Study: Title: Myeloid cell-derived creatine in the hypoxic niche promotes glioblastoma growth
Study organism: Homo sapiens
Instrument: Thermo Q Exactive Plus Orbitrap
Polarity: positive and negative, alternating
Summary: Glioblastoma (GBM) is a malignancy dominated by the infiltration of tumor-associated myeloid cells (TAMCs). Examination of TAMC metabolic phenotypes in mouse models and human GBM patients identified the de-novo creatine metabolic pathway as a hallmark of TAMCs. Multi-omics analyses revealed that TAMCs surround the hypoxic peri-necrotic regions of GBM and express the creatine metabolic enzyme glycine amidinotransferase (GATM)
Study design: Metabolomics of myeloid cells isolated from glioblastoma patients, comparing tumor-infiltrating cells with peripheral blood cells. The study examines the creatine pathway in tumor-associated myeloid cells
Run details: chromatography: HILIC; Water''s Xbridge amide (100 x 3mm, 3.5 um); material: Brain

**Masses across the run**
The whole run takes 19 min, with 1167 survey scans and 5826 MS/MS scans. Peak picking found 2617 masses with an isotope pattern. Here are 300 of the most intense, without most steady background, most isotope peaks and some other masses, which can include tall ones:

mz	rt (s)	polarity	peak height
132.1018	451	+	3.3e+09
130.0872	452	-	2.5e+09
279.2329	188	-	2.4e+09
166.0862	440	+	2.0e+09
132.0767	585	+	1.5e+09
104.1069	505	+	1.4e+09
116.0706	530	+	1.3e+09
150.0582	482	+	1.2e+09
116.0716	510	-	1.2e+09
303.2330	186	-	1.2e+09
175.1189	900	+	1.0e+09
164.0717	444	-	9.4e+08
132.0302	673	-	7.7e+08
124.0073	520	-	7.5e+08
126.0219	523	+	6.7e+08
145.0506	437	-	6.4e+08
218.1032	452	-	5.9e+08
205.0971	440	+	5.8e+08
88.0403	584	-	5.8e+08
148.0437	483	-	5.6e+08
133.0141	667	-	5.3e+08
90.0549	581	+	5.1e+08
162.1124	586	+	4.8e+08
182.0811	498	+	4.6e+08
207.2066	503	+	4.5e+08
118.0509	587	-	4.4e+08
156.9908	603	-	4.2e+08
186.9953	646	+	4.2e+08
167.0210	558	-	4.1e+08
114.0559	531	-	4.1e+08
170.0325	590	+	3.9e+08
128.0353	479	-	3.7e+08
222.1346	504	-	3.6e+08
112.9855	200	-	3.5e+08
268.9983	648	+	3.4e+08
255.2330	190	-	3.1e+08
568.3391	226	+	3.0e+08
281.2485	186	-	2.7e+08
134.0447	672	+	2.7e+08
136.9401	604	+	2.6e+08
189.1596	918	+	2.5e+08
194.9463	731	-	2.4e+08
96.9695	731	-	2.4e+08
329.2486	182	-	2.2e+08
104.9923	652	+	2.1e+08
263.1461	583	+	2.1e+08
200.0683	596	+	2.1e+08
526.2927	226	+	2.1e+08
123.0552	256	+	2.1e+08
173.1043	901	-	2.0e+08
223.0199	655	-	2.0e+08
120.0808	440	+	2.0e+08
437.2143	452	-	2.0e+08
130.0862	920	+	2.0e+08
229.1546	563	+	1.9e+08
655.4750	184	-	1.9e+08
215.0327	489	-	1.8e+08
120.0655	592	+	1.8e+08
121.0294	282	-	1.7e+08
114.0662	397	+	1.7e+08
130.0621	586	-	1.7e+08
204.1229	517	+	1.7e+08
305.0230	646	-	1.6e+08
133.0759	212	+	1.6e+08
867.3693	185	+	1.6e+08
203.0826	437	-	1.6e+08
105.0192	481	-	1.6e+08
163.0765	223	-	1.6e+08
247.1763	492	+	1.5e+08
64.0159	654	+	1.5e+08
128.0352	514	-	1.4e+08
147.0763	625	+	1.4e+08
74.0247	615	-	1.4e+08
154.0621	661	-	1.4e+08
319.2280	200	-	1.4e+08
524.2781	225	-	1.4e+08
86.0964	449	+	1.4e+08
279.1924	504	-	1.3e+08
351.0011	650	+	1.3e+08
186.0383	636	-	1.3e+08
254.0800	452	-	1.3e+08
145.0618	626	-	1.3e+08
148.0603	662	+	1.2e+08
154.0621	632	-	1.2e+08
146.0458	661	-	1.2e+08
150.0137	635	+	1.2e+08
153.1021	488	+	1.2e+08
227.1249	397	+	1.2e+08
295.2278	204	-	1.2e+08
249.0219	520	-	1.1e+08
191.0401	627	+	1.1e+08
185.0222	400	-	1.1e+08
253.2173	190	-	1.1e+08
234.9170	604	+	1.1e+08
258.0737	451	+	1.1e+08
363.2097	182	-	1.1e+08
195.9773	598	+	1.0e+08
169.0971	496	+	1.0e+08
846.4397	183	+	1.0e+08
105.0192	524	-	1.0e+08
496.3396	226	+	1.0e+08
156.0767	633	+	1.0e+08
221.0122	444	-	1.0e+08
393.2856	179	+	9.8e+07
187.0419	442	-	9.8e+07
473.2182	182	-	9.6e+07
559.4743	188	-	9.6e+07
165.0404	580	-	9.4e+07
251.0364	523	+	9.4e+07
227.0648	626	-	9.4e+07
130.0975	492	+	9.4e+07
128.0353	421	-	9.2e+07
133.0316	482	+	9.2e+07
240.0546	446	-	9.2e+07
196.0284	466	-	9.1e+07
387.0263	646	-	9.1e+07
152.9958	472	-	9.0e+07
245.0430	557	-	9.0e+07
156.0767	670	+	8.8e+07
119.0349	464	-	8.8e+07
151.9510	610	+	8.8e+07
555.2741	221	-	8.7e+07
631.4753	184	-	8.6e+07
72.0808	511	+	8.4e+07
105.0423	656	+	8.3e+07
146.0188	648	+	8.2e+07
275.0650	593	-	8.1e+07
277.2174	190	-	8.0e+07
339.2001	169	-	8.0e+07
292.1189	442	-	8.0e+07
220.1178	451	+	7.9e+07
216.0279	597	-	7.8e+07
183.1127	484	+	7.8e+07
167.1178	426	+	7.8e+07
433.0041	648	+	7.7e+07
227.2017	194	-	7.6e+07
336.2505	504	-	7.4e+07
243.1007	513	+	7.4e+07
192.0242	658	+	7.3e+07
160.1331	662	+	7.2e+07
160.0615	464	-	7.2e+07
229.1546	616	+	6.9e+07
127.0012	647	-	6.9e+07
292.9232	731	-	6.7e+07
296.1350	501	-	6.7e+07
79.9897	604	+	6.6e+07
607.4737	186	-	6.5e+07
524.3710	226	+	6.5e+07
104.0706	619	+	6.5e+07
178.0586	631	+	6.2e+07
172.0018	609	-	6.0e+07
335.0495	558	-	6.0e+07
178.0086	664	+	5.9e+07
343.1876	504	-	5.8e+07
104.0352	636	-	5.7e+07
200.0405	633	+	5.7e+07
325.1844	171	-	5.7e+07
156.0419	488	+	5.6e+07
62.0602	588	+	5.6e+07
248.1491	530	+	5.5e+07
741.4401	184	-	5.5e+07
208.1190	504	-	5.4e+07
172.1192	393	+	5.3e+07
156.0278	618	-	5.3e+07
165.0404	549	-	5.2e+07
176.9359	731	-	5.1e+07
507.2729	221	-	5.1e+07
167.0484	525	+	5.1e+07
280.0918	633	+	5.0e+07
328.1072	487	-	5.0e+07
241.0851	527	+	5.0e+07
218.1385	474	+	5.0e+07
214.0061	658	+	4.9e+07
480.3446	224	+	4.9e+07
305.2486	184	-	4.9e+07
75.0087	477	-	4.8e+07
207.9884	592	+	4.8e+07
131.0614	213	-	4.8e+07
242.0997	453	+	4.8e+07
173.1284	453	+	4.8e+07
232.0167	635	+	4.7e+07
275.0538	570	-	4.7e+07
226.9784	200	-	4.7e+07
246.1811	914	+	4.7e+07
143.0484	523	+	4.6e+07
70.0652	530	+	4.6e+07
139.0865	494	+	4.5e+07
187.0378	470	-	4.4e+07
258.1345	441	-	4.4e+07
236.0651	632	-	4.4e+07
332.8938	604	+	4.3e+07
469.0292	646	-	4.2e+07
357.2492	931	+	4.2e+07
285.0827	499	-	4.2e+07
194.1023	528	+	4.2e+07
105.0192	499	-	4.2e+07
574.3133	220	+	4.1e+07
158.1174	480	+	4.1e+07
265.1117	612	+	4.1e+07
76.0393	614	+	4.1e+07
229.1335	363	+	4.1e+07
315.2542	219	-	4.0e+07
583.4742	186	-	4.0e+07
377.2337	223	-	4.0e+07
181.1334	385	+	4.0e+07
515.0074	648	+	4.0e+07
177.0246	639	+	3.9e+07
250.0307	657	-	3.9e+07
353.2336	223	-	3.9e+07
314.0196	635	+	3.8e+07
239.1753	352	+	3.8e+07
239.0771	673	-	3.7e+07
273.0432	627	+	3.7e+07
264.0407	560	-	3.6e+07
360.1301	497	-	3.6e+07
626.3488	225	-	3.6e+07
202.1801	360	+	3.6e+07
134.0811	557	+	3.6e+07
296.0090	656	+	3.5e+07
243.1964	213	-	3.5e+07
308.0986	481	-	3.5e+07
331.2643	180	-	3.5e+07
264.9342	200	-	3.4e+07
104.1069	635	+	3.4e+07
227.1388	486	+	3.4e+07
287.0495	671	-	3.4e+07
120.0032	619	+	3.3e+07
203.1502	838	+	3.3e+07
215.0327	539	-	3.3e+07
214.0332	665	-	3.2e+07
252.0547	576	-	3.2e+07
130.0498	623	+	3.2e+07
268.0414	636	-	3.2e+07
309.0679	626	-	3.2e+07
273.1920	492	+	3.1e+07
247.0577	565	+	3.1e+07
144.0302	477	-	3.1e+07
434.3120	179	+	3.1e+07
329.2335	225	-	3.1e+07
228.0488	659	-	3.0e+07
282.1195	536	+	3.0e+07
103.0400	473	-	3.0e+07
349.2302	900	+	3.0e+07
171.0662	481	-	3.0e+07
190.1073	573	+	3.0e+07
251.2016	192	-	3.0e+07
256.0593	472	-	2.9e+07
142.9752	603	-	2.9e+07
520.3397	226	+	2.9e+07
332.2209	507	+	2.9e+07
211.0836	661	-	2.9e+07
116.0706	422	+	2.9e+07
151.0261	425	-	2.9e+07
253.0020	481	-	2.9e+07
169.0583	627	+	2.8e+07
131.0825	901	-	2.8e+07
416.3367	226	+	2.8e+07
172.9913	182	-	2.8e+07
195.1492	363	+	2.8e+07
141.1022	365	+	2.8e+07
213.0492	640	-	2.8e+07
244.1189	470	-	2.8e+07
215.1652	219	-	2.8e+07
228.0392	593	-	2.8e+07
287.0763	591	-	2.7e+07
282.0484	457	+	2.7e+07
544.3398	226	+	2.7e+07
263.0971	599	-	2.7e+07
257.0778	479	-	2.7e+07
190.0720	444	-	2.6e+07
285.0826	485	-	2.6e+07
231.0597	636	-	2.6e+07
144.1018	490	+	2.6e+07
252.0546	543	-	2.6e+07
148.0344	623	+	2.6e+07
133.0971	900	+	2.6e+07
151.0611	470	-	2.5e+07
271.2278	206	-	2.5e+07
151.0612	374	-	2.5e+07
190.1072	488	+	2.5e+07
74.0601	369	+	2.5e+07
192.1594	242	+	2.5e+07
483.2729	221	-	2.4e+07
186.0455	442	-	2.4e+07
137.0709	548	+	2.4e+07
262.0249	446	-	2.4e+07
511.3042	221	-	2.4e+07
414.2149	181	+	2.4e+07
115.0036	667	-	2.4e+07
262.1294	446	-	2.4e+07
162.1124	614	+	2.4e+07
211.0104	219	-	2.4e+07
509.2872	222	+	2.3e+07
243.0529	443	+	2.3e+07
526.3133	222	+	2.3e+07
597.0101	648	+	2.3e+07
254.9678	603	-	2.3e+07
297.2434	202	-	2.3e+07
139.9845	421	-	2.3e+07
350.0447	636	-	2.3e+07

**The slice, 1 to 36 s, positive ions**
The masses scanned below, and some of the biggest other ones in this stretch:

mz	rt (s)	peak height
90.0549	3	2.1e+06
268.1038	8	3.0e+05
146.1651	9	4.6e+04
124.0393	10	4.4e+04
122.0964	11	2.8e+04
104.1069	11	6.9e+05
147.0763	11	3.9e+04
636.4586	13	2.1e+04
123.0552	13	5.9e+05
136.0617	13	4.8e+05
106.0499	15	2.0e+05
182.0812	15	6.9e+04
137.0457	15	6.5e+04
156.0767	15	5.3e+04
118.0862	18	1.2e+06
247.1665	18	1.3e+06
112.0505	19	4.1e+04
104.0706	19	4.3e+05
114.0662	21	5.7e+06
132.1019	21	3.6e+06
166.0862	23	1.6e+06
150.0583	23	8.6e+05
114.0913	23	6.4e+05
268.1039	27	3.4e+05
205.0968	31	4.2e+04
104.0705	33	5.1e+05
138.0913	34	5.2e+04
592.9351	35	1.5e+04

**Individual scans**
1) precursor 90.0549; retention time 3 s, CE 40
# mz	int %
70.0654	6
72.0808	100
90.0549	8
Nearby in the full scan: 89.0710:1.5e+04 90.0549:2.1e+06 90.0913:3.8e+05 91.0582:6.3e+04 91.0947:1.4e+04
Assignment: The ion is C3H8NO2+. Much of the strong signal is not assigned to this ion.

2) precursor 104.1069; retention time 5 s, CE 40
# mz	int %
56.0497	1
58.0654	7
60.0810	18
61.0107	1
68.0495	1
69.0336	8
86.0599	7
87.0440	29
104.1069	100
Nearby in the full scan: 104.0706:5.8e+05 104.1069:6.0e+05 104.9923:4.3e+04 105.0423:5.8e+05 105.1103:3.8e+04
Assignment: The ion is C5H14NO+.

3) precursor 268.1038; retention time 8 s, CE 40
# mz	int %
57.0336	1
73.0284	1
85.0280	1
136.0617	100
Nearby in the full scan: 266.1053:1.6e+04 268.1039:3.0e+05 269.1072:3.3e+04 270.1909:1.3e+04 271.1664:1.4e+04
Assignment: Likely Adenosine, Nc1ncnc2c1ncn2C1OC(CO)C(O)C1O or a close isomer (C10H13N5O4, [M+H]+).
Peak assignments: 136.0617: C5H6N5+
Chance of each structure for C10H13N5O4 [M+H]+: Adenosine, Nc1ncnc2c1ncn2C1OC(CO)C(O)C1O 39% | something else 61%

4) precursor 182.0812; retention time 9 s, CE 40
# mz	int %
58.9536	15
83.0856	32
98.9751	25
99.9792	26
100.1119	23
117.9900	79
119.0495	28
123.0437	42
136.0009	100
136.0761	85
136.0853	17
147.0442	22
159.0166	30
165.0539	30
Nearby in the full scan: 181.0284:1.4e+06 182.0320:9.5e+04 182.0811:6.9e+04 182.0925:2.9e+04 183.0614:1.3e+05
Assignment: Tentative composition C9H12NO3+. This spectrum alone may not be enough to confirm it. The spectrum may be mixed.

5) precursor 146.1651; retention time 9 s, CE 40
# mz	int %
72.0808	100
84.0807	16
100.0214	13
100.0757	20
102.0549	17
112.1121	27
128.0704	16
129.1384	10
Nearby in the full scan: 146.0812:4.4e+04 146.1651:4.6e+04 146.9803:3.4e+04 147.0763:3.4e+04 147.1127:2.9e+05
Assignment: Likely spermidine, NCCCCNCCCN or a close isomer (C7H19N3, [M+H]+). The spectrum may be mixed.

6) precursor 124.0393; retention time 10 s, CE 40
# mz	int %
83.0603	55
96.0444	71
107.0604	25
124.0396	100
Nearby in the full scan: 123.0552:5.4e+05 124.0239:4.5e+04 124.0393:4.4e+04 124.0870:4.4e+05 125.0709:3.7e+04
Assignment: Likely formula C6H5NO2 ([M+H]+, ion C6H6NO2+). The spectrum may be mixed.

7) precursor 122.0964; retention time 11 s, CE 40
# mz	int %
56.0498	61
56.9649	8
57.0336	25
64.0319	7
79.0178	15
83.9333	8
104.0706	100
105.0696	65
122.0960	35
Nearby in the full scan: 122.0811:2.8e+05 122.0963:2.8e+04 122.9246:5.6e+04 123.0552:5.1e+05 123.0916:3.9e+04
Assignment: The ion is C8H12N+. The spectrum may be mixed.

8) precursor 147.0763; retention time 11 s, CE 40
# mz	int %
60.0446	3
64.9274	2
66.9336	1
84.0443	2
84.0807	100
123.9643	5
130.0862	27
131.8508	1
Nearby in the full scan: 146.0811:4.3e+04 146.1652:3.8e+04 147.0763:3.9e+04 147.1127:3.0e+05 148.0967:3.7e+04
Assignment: The ion is C5H11N2O3+. The spectrum may be mixed.

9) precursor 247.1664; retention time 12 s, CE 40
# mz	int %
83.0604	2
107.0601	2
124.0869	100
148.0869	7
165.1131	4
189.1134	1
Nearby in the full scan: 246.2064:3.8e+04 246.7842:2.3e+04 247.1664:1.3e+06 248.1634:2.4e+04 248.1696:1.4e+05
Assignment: Tentative composition C12H19N6+.
Peak assignments: 148.0869: C8H10N3+ loss of C4H9N3 | 124.0869: C6H10N3+

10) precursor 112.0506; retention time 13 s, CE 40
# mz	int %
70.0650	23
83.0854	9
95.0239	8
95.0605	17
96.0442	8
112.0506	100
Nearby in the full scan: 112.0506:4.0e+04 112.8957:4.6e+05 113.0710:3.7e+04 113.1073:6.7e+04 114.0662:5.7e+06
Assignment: Likely formula C4H5N3O ([M+H]+, ion C4H6N3O+). The spectrum may be mixed.

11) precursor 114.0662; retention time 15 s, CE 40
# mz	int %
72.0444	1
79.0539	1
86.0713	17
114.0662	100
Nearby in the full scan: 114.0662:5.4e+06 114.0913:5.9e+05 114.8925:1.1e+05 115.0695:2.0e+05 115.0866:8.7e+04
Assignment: Likely formula C4H7N3O ([M+H]+, ion C4H8N3O+).
Peak assignments: 114.0662: C4H8N3O+ (precursor) | 86.0713: C3H8N3+ loss of CO | 72.0444: C3H6NO+ loss of CH2N2
Chance of each structure for C4H7N3O [M+H]+: Creatinine, CN1CC(=O)NC1=N 15% | something else 85%

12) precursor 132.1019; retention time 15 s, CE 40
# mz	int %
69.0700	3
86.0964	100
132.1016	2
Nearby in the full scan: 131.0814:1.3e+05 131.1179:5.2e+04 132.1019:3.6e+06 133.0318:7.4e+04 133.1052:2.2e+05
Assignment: Tentatively Isoleucine, CCC(C)C(N)C(=O)O or a related isomer (C6H13NO2, [M+H]+). Class: Carboxylic acids and derivatives.
Peak assignments: 132.1016: C6H14NO2+ (precursor) | 86.0964: C5H12N+ loss of CH2O2

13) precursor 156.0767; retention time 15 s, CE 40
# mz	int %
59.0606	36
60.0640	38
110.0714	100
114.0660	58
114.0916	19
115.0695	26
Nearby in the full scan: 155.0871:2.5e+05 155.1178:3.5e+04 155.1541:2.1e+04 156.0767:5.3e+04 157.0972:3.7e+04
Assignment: [M+H]+ of C6H9N3O2; best candidate, uncertain: histidine, NC(Cc1c[nH]cn1)C(=O)O.
Peak assignments: 114.0660: C4H8N3O+ loss of C2H2O | 110.0714: C5H8N3+ loss of CH2O2 | 59.0606: C2H7N2+ loss of C4H3NO2
Chance of each structure for C6H9N3O2 [M+H]+: histidine, NC(Cc1c[nH]cn1)C(=O)O 52% | something else 48%

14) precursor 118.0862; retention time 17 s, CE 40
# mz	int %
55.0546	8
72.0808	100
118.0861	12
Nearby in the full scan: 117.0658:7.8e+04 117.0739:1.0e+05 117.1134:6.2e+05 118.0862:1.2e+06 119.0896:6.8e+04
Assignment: The ion is C5H12NO2+. Class: Carboxylic acids and derivatives.
Peak assignments: 118.0861: C5H12NO2+ (precursor) | 72.0808: C4H10N+ loss of CH2O2 | 55.0546: C4H7+ loss of CH5NO2

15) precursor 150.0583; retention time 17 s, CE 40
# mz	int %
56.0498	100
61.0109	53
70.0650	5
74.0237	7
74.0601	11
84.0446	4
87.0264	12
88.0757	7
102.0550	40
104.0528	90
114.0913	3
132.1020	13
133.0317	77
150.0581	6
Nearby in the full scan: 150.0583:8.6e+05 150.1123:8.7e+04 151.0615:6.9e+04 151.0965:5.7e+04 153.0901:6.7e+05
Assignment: Methionine, C5H11NO2S, [M+H]+, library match (level 2). SMILES CSCCC(N)C(=O)O Regioisomers cannot be ruled out by MS2. Class: Organic acids and derivatives / Carboxylic acids and derivatives.
Peak assignments: 150.0581: C5H12NO2S+ (precursor) | 133.0317: C5H9O2S+ loss of NH3 | 104.0528: C4H10NS+ loss of CH2O2 | 102.0550: C4H8NO2+ loss of CH4S | 87.0264: C4H7S+ loss of CH5NO2 | 84.0446: C4H6NO+ | 74.0601: C3H8NO+ loss of C2H4OS | 74.0237: C2H4NO2+ loss of C3H8S | 61.0109: C2H5S+ loss of C3H7NO2 | 56.0498: C3H6N+ loss of C2H6O2S

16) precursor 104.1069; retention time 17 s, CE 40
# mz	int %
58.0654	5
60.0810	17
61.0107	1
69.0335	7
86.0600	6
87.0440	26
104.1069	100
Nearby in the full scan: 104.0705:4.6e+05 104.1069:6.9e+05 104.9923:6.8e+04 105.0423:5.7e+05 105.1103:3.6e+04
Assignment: The ion is C5H14NO+.

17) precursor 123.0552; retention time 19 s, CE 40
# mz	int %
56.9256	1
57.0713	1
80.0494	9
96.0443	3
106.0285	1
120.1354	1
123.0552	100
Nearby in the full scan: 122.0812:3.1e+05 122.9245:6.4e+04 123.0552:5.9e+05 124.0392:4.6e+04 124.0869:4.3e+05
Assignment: [M+H]+ of C6H6N2O, probably Nicotinamide, NC(=O)c1cccnc1. Class: Pyridines and derivatives.
Peak assignments: 123.0552: C6H7N2O+ (precursor) | 106.0285: C6H4NO+ loss of NH3 | 96.0443: C5H6NO+ loss of HCN | 80.0494: C5H6N+ loss of HNCO
Chance of each structure for C6H6N2O [M+H]+: Nicotinamide, NC(=O)c1cccnc1 86% | something else 14%

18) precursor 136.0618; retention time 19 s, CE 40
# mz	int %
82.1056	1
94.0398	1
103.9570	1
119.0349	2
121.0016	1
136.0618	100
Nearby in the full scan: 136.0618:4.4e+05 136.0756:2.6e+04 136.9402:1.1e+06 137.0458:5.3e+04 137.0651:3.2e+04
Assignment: The ion is C5H6N5+.
Peak assignments: 136.0618: C5H6N5+ (precursor) | 119.0349: C5H3N4+ loss of NH3 | 94.0398: C4H4N3+ loss of CH2N2

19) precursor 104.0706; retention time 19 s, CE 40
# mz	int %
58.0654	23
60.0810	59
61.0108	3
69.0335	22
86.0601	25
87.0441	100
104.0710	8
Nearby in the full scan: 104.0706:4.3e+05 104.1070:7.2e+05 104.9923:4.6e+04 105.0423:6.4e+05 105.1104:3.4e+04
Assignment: Likely formula C4H9NO2 ([M+H]+, ion C4H10NO2+). The spectrum may be mixed.
Peak assignments: 104.0710: C4H10NO2+ (precursor) | 87.0441: C4H7O2+ loss of NH3 | 86.0601: C4H8NO+ loss of H2O | 69.0335: C4H5O+ loss of H2O + NH3 | 60.0810: C3H10N+ loss of CO2 | 58.0654: C3H8N+ loss of CH2O2
Chance of each structure for C4H9NO2 [M+H]+: gamma-Aminobutyric acid, NCCCC(=O)O 29% | 3-Aminobutanoic acid, CC(N)CC(=O)O 4% | something else 67%

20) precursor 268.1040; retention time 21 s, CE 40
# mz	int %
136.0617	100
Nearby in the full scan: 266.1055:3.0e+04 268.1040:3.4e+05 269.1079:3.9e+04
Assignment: Likely formula C10H13N5O4 ([M+H]+, ion C10H14N5O4+). This scan alone may not settle the call.
Peak assignments: 136.0617: C5H6N5+
Chance of each structure for C10H13N5O4 [M+H]+: Adenosine, Nc1ncnc2c1ncn2C1OC(CO)C(O)C1O 32% | 2-(hydroxymethyl)-5-(2-imino-1H-purin-9-yl)oxolane-3,4-diol, N=c1nc2c(c[nH]1)ncn2C1OC(CO)C(O)C1O 5% | something else 63%

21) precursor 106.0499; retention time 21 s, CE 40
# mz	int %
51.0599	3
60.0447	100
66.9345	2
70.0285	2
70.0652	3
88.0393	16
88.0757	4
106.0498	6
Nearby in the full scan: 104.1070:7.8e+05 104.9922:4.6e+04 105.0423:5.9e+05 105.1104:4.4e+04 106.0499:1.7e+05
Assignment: Likely formula C3H7NO3 ([M+H]+, ion C3H8NO3+). Class: Carboxylic acids and derivatives.
Peak assignments: 106.0498: C3H8NO3+ (precursor) | 88.0393: C3H6NO2+ loss of H2O | 60.0447: C2H6NO+ loss of CH2O2
Chance of each structure for C3H7NO3 [M+H]+: SERINE, NC(CO)C(=O)O 46% | something else 54%

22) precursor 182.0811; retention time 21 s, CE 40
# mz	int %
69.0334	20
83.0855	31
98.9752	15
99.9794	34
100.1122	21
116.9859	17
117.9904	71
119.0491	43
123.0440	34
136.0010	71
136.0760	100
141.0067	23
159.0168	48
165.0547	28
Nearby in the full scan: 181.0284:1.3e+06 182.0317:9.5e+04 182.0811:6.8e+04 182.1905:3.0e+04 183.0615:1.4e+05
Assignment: Tentative composition C9H12NO3+. This spectrum alone may not be enough to confirm it. The spectrum may be mixed.

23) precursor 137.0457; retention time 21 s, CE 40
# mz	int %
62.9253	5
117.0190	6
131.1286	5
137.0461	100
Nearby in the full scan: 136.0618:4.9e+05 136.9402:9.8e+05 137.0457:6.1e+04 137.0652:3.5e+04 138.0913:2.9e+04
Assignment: Tentative composition C5H5N4O+. The spectrum may be mixed.

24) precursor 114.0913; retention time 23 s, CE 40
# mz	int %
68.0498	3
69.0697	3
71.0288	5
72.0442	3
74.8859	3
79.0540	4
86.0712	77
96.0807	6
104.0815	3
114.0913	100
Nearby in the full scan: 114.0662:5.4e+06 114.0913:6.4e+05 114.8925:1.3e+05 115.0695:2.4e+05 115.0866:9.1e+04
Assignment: The ion is C6H12NO+. Another ion of the same compound would help confirm this. The spectrum may be mixed.

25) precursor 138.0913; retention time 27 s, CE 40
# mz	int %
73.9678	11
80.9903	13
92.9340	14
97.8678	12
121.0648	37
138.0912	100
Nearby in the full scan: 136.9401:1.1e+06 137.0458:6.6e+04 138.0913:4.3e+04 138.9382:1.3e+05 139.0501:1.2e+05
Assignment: The ion is C8H12NO+. The spectrum may be mixed.

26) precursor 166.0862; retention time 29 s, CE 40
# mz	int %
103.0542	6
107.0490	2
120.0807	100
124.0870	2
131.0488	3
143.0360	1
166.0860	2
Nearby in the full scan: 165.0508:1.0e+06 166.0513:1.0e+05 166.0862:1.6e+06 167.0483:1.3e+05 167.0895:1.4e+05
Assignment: C9H11NO2, seen as [M+H]+; assigned to Phenylalanine, NC(Cc1ccccc1)C(=O)O. Class: Carboxylic acids and derivatives.
Peak assignments: 166.0860: C9H12NO2+ (precursor) | 120.0807: C8H10N+ phenylalanine immonium | 103.0542: C8H7+ loss of CH5NO2
Chance of each structure for C9H11NO2 [M+H]+: Phenylalanine, NC(Cc1ccccc1)C(=O)O 95% | something else 5%

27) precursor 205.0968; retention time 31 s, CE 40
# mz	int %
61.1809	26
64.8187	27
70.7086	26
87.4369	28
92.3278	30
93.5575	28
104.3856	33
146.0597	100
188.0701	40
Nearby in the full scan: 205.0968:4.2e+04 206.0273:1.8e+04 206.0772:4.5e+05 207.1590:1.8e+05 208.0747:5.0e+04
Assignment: Likely formula C11H12N2O2 ([M+H]+, ion C11H13N2O2+). Much of the strong signal is not assigned to this ion.

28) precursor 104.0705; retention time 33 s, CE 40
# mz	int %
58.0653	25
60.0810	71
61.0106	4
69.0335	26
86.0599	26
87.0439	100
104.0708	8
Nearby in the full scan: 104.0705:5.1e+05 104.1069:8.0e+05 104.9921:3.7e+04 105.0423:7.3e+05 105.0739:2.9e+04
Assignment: Likely formula C4H9NO2 ([M+H]+, ion C4H10NO2+). The spectrum may be mixed.
Peak assignments: 104.0708: C4H10NO2+ (precursor) | 87.0439: C4H7O2+ loss of NH3 | 86.0599: C4H8NO+ loss of H2O | 69.0335: C4H5O+ loss of H2O + NH3 | 60.0810: C3H10N+ loss of CO2 | 58.0653: C3H8N+ loss of CH2O2
Chance of each structure for C4H9NO2 [M+H]+: gamma-Aminobutyric acid, NCCCC(=O)O 29% | 3-Aminobutanoic acid, CC(N)CC(=O)O 4% | something else 67%

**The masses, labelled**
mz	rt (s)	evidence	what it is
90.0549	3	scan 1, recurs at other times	probably C3H8NO2+ (the spectrum may be mixed) (perhaps background, or a peak's tail)
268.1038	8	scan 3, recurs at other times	likely Adenosine or an isomer, C10H13N5O4 [M+H]+ (perhaps background, or a peak's tail)
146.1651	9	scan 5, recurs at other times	likely spermidine or an isomer, C7H19N3 [M+H]+ (the spectrum may be mixed) (perhaps background, or a peak's tail)
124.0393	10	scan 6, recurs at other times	probably C6H5NO2 [M+H]+ (the spectrum may be mixed) (perhaps background, or a peak's tail)
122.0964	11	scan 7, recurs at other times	probably C8H12N+ (the spectrum may be mixed) (perhaps background, or a peak's tail)
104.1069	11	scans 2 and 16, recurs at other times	probably C5H14NO+ (perhaps background, or a peak's tail)
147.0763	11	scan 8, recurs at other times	probably C5H11N2O3+ (the spectrum may be mixed) (perhaps background, or a peak's tail)
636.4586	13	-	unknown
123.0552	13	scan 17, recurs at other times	likely Nicotinamide, C6H6N2O [M+H]+ (perhaps background, or a peak's tail)
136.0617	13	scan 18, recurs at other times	C5H6N5+ (perhaps background, or a peak's tail)
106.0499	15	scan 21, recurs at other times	probably C3H7NO3 [M+H]+ (perhaps background, or a peak's tail)
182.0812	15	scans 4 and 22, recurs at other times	tentatively C9H12NO3+ (the spectrum may be mixed) (perhaps background, or a peak's tail)
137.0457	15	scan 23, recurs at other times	tentatively C5H5N4O+ (the spectrum may be mixed) (perhaps background, or a peak's tail)
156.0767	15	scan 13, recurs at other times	tentatively histidine, C6H9N3O2 [M+H]+ (perhaps background, or a peak's tail)
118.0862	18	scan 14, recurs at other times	C5H12NO2+ (perhaps background, or a peak's tail)
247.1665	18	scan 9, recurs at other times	tentatively C12H19N6+ (perhaps background, or a peak's tail)
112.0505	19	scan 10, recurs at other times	probably C4H5N3O [M+H]+ (the spectrum may be mixed) (perhaps background, or a peak's tail)
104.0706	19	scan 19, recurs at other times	probably C4H9NO2 [M+H]+ (the spectrum may be mixed) (perhaps background, or a peak's tail)
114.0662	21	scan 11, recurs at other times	probably C4H7N3O [M+H]+ (perhaps background, or a peak's tail)
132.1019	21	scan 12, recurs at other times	tentatively Isoleucine or an isomer, C6H13NO2 [M+H]+ (perhaps background, or a peak's tail)
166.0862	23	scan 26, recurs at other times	Phenylalanine, C9H11NO2 [M+H]+ (perhaps background, or a peak's tail)
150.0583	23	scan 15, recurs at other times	putatively Methionine, C5H11NO2S [M+H]+ (perhaps background, or a peak's tail)
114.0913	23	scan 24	probably C6H12NO+ (the spectrum may be mixed)
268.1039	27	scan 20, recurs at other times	probably C10H13N5O4 [M+H]+ (perhaps background, or a peak's tail)
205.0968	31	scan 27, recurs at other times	probably C11H12N2O2 [M+H]+ (the spectrum may be mixed) (perhaps background, or a peak's tail)
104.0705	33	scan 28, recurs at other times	probably C4H9NO2 [M+H]+ (the spectrum may be mixed) (perhaps background, or a peak's tail)
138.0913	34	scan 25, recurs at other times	probably C8H12NO+ (the spectrum may be mixed) (perhaps background, or a peak's tail)
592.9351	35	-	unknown